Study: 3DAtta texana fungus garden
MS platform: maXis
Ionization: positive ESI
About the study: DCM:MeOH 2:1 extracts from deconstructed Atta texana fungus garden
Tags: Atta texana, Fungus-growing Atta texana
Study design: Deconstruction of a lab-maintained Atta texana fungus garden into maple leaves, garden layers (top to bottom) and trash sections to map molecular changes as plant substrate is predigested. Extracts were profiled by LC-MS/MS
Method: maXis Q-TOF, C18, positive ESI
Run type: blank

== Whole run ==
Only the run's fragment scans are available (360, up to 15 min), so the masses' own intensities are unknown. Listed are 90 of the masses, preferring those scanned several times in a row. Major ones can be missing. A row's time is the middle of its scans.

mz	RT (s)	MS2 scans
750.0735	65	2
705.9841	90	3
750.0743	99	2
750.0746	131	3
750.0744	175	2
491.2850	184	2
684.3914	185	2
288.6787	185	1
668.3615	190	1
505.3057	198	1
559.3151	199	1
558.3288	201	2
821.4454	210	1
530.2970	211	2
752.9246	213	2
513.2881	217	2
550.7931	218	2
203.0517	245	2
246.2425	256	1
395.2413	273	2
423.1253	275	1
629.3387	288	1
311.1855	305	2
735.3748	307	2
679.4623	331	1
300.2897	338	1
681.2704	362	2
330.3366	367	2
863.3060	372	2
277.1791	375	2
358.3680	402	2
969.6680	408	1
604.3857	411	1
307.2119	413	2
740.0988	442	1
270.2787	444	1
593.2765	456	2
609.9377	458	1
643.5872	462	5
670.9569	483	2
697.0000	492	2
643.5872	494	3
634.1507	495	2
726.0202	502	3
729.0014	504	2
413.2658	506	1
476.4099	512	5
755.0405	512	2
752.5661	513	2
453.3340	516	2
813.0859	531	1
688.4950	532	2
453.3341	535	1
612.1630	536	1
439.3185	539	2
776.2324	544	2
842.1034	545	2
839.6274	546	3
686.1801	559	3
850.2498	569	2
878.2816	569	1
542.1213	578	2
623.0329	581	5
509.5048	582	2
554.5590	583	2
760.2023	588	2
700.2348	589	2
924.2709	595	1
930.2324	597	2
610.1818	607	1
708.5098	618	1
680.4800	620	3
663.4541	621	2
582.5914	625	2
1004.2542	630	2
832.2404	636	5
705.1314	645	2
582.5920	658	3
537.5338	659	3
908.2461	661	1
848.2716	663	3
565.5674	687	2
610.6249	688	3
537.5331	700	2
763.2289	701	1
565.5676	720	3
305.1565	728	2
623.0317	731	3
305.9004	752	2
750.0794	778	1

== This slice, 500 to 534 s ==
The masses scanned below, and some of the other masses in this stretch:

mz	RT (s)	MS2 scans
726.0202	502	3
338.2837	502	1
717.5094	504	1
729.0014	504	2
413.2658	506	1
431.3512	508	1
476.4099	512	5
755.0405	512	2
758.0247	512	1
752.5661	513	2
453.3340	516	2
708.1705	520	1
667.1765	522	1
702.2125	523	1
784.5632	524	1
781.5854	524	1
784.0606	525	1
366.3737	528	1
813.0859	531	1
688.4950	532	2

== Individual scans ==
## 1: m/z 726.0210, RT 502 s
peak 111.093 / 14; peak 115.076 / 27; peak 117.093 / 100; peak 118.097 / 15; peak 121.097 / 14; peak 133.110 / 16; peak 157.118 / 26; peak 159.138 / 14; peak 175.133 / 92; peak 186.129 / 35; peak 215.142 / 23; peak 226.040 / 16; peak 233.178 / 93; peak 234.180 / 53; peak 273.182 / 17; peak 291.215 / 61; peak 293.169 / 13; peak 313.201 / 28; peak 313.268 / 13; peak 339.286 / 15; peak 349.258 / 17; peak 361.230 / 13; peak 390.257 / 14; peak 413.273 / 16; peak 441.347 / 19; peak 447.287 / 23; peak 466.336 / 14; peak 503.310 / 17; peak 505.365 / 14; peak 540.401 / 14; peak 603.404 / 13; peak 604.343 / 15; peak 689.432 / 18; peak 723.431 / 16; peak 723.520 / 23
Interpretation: Low-mass fragments fit 159.138 C9H19O2+, 115.076 C6H11O2+.

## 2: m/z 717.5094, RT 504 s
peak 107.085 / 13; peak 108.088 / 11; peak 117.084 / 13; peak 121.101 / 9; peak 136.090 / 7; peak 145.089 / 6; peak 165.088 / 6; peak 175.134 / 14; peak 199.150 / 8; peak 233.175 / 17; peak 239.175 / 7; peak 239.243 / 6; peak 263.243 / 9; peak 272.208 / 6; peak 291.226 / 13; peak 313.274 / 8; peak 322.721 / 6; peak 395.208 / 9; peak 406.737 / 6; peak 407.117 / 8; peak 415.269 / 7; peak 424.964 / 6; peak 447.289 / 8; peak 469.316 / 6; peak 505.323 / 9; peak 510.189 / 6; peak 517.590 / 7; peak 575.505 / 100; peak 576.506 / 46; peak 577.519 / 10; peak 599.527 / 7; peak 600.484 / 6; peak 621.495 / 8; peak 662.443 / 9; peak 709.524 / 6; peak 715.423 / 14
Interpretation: Low-mass fragments fit 121.101 C9H13+, 107.085 C8H11+.

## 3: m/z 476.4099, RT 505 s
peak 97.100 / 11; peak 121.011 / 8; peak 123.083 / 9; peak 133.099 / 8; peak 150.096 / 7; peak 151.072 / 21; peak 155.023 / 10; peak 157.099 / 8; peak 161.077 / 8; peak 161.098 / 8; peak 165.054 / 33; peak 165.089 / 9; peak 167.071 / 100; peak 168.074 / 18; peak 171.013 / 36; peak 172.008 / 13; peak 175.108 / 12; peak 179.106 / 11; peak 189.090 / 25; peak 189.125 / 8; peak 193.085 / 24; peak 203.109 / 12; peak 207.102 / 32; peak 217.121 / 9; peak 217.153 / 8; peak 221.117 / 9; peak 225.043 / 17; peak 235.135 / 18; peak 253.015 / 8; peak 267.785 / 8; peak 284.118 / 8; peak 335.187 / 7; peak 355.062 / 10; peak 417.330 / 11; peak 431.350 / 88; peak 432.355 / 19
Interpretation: Best ion formula, uncertain: C30H54NO3+.

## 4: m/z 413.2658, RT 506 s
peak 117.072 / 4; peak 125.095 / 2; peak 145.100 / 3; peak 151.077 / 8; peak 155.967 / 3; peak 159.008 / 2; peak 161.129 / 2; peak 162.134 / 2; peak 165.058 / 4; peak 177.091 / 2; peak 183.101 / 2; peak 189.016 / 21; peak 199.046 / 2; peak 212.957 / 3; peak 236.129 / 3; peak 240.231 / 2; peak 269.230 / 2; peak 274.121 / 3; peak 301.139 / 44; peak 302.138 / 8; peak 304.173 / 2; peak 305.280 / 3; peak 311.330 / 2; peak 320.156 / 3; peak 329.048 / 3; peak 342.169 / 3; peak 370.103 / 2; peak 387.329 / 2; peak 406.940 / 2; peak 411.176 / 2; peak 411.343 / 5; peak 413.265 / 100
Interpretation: [M+Na]+ of C24H38O4; a weak lead is Dioctyl Phthalate, CCCCCCCCOC(=O)c1ccccc1C(=O)OCCCCCCCC or something close to it.
Fragment ions: 413.265 C24H38NaO4+ precursor; 301.139 C16H22NaO4+ (C8H16 lost); 189.016 C8H6NaO4+; 177.091 C11H13O2+; 145.100 C11H13+; 125.095 C8H13O+

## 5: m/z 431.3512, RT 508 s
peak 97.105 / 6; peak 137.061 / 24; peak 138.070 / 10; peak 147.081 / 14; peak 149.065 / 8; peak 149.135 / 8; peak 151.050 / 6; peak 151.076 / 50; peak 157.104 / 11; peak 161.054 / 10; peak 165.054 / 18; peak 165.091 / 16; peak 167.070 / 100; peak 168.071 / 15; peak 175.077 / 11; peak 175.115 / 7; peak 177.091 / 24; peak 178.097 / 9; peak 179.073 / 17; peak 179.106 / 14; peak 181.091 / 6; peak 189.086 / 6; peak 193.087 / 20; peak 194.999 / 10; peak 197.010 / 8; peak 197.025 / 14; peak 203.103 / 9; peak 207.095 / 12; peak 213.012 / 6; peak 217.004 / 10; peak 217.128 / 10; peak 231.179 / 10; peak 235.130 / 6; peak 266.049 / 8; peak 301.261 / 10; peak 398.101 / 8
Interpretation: Best ion formula, uncertain: C28H47O3+.
Fragment ions: 179.106 C11H15O2+; 177.091 C11H13O2+; 167.070 C9H11O3+; 165.091 C10H13O2+; 165.054 C9H9O3+; 151.076 C9H11O2+; 147.081 C10H11O+

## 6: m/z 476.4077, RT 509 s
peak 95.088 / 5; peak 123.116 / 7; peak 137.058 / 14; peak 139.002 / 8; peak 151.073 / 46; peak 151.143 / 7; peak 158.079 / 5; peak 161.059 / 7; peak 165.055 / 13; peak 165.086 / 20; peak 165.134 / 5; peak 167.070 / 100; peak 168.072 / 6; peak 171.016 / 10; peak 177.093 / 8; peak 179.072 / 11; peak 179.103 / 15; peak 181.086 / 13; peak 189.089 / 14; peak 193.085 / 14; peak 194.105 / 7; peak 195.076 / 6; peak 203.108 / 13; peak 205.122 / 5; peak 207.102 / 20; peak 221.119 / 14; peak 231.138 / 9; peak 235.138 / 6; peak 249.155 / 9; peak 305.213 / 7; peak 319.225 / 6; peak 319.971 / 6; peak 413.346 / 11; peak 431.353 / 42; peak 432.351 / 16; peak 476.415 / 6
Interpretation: Best ion formula, uncertain: C30H54NO3+. This scan alone may not settle the call.
Fragment ions: 476.415 C30H54NO3+ precursor; 431.353 C28H47O3+ (C2H7N lost); 319.225 C20H31O3+ (C10H23N lost); 231.138 C15H19O2+; 207.102 C12H15O3+; 205.122 C13H17O2+; 193.085 C11H13O3+; 181.086 C10H13O3+; 167.070 C9H11O3+; 165.055 C9H9O3+; 161.059 C10H9O2+; 137.058 C8H9O2+; 123.116 C9H15+

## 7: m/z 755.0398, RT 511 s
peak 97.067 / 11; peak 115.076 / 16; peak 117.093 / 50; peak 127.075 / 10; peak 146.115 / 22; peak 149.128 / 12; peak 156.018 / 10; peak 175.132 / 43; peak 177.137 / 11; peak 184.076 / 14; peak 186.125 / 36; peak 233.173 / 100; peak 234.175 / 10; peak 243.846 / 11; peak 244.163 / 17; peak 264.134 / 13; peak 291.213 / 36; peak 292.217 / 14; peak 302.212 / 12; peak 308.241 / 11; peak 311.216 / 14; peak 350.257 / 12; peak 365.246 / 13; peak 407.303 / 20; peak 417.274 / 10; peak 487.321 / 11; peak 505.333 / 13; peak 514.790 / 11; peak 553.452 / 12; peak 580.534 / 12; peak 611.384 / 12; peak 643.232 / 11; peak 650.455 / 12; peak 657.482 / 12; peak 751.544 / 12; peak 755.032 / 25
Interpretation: Low-mass fragments fit 149.128 C6H17N2O2+, 115.076 C6H11O2+.

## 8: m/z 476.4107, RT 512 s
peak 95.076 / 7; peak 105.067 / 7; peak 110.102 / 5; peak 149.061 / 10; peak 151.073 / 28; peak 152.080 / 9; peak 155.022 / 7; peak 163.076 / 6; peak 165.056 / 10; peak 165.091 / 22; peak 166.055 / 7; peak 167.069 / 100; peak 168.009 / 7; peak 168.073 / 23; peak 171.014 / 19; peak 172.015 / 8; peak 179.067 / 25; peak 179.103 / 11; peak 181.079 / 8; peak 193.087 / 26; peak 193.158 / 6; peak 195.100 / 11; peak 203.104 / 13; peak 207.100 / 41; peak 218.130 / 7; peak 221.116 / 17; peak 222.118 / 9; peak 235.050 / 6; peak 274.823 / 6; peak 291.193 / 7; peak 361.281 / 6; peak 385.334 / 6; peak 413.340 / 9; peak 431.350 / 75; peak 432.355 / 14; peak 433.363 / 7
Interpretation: Best ion formula, uncertain: C30H54NO3+. This scan alone may not settle the call.

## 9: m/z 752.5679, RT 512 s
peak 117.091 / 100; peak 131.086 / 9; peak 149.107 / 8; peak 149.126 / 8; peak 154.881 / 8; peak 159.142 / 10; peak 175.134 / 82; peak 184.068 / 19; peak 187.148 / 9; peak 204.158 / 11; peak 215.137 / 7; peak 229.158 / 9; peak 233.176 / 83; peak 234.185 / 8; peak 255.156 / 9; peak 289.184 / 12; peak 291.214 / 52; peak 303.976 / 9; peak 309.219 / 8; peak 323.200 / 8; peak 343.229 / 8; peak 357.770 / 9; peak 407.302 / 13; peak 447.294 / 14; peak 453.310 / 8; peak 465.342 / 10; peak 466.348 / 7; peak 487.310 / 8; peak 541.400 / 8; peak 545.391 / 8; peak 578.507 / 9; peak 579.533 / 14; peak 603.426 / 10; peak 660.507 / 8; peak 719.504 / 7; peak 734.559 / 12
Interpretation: Precursor loses H2O to 734.559. Low-mass fragments fit 149.107 C9H13N2+, 131.086 C10H11+.

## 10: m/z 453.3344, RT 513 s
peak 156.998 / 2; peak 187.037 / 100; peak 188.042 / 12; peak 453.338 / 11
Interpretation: Best ion formula, uncertain: C28H46NaO3+. This ion alone may not settle the call.
Fragment ions: 453.338 C28H46NaO3+ precursor; 187.037 C9H8NaO3+

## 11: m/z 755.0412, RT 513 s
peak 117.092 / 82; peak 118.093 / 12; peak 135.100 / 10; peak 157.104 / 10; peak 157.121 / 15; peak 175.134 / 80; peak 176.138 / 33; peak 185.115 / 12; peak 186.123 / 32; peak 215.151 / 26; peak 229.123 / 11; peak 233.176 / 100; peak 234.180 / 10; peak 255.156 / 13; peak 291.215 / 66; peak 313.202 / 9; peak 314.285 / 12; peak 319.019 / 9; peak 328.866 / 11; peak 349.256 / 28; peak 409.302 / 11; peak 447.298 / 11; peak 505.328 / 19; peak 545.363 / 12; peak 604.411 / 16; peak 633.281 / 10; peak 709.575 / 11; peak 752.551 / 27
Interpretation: Low-mass fragments fit 135.100 C6H15O3+, 117.092 C6H13O2+.

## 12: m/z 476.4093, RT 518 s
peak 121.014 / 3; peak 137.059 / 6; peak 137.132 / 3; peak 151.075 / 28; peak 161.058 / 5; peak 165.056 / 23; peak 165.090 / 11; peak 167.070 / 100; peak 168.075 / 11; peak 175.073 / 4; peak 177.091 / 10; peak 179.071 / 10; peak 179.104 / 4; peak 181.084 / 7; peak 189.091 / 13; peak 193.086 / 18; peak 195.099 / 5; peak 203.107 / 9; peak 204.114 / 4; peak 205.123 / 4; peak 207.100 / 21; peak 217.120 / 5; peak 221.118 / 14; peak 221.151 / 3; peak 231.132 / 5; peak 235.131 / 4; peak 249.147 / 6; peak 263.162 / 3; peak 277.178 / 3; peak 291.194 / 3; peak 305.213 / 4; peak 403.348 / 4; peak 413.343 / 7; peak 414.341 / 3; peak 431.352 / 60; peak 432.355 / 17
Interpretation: Best ion formula, uncertain: C30H54NO3+. This scan alone may not settle the call.
Fragment ions: 431.352 C28H47O3+ (C2H7N lost); 413.343 C28H45O2+; 249.147 C15H21O3+; 221.118 C13H17O3+; 207.100 C12H15O3+; 205.123 C13H17O2+; 203.107 C13H15O2+; 193.086 C11H13O3+; 189.091 C12H13O2+; 179.071 C10H11O3+; 177.091 C11H13O2+; 167.070 C9H11O3+; 151.075 C9H11O2+; 137.059 C8H9O2+

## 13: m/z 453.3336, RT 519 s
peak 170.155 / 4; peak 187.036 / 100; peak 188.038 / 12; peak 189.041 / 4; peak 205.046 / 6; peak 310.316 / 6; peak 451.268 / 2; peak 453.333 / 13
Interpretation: Best ion formula, uncertain: C28H46NaO3+. This ion alone may not settle the call.
Fragment ions: 453.333 C28H46NaO3+ precursor; 187.036 C9H8NaO3+

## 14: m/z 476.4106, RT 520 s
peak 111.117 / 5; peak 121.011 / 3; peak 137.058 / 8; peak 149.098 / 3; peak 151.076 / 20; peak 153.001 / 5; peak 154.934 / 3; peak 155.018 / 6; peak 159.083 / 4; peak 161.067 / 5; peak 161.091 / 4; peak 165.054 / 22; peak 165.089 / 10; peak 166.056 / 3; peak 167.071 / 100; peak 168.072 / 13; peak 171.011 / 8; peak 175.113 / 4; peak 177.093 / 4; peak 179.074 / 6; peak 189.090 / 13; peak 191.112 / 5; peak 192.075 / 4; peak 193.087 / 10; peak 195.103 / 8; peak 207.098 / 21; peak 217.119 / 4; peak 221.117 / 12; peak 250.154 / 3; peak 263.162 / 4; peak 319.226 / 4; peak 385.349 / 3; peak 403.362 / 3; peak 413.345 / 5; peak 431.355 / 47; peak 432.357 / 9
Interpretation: Best ion formula, uncertain: C30H54NO3+. This scan alone may not settle the call.
Fragment ions: 319.226 C20H31O3+ (C10H23N lost); 221.117 C13H17O3+; 189.090 C12H13O2+; 167.071 C9H11O3+; 165.054 C9H9O3+; 151.076 C9H11O2+; 111.117 C8H15+

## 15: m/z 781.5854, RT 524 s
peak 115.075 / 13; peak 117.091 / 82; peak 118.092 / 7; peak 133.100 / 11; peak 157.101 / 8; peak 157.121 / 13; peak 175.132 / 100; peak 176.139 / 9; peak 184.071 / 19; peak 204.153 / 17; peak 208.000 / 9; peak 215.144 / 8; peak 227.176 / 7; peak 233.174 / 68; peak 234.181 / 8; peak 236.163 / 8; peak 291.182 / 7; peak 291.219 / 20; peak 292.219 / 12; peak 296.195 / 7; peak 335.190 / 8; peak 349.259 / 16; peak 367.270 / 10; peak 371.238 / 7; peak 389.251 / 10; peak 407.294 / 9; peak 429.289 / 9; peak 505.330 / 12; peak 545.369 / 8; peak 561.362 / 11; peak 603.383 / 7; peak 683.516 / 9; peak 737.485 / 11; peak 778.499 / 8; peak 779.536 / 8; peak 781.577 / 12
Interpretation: Low-mass fragments fit 157.101 C12H13+, 133.100 C10H13+, 117.091 C6H13O2+.

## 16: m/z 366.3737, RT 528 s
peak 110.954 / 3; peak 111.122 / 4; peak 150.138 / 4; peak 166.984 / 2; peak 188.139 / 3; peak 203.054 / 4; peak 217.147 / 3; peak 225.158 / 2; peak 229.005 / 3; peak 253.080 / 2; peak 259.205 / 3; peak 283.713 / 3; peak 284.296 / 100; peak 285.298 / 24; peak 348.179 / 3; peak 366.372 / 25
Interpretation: Best ion formula, uncertain: C24H48NO+. This scan alone may not settle the call.
Fragment ions: 366.372 C24H48NO+ precursor; 284.296 C18H38NO+ (C6H10 lost)
Chance of each structure for C24H47NO [M+H]+: N-cyclohexyloctadecanamide, CCCCCCCCCCCCCCCCCC(=O)NC1CCCCC1 (0.08); N-(3-ethylcyclobutyl)octadecanamide, CCCCCCCCCCCCCCCCCC(=O)NC1CC(CC)C1 (0.03); not listed (0.89)

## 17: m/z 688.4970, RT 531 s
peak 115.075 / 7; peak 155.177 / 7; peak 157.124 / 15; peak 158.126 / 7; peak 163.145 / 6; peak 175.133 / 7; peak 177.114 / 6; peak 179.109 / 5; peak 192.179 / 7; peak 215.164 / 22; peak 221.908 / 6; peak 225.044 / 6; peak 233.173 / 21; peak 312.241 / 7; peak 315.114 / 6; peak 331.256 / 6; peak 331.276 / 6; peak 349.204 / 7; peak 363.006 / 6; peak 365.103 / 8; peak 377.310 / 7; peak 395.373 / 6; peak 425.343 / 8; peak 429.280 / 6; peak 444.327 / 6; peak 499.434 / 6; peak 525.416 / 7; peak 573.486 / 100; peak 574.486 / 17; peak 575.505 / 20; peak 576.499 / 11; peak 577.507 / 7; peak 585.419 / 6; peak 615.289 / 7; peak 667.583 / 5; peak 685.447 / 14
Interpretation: Low-mass fragments fit 115.075 C6H11O2+.

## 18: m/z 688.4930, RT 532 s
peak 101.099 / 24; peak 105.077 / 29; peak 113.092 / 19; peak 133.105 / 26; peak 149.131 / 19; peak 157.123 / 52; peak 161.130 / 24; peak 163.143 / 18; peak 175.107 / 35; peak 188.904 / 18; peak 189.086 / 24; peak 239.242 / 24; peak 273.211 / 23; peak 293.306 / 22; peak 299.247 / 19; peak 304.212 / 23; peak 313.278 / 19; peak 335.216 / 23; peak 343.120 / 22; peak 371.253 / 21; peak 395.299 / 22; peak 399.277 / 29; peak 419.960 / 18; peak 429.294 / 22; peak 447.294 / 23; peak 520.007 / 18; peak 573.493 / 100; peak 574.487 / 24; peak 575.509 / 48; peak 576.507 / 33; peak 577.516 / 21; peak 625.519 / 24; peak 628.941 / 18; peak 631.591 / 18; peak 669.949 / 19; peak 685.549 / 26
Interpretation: Best ion formula, uncertain: C37H71NO8P+. This scan alone may not settle the call.

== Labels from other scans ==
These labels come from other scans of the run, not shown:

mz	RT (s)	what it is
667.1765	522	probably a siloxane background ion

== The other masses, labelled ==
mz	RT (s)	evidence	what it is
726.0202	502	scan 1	unknown
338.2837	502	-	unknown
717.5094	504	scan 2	unknown
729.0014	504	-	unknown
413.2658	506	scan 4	tentatively Dioctyl Phthalate or an isomer, C24H38O4 [M+Na]+, usually a lab contaminant
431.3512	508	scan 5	tentatively C28H47O3+
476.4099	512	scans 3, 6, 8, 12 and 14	tentatively C30H54NO3+
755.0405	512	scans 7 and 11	unknown
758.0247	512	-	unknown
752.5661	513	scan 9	unknown
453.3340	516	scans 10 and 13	tentatively C28H46NaO3+
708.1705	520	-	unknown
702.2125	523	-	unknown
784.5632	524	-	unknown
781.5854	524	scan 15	unknown
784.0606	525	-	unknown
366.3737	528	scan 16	tentatively C24H48NO+
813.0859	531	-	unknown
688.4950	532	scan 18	tentatively C37H71NO8P+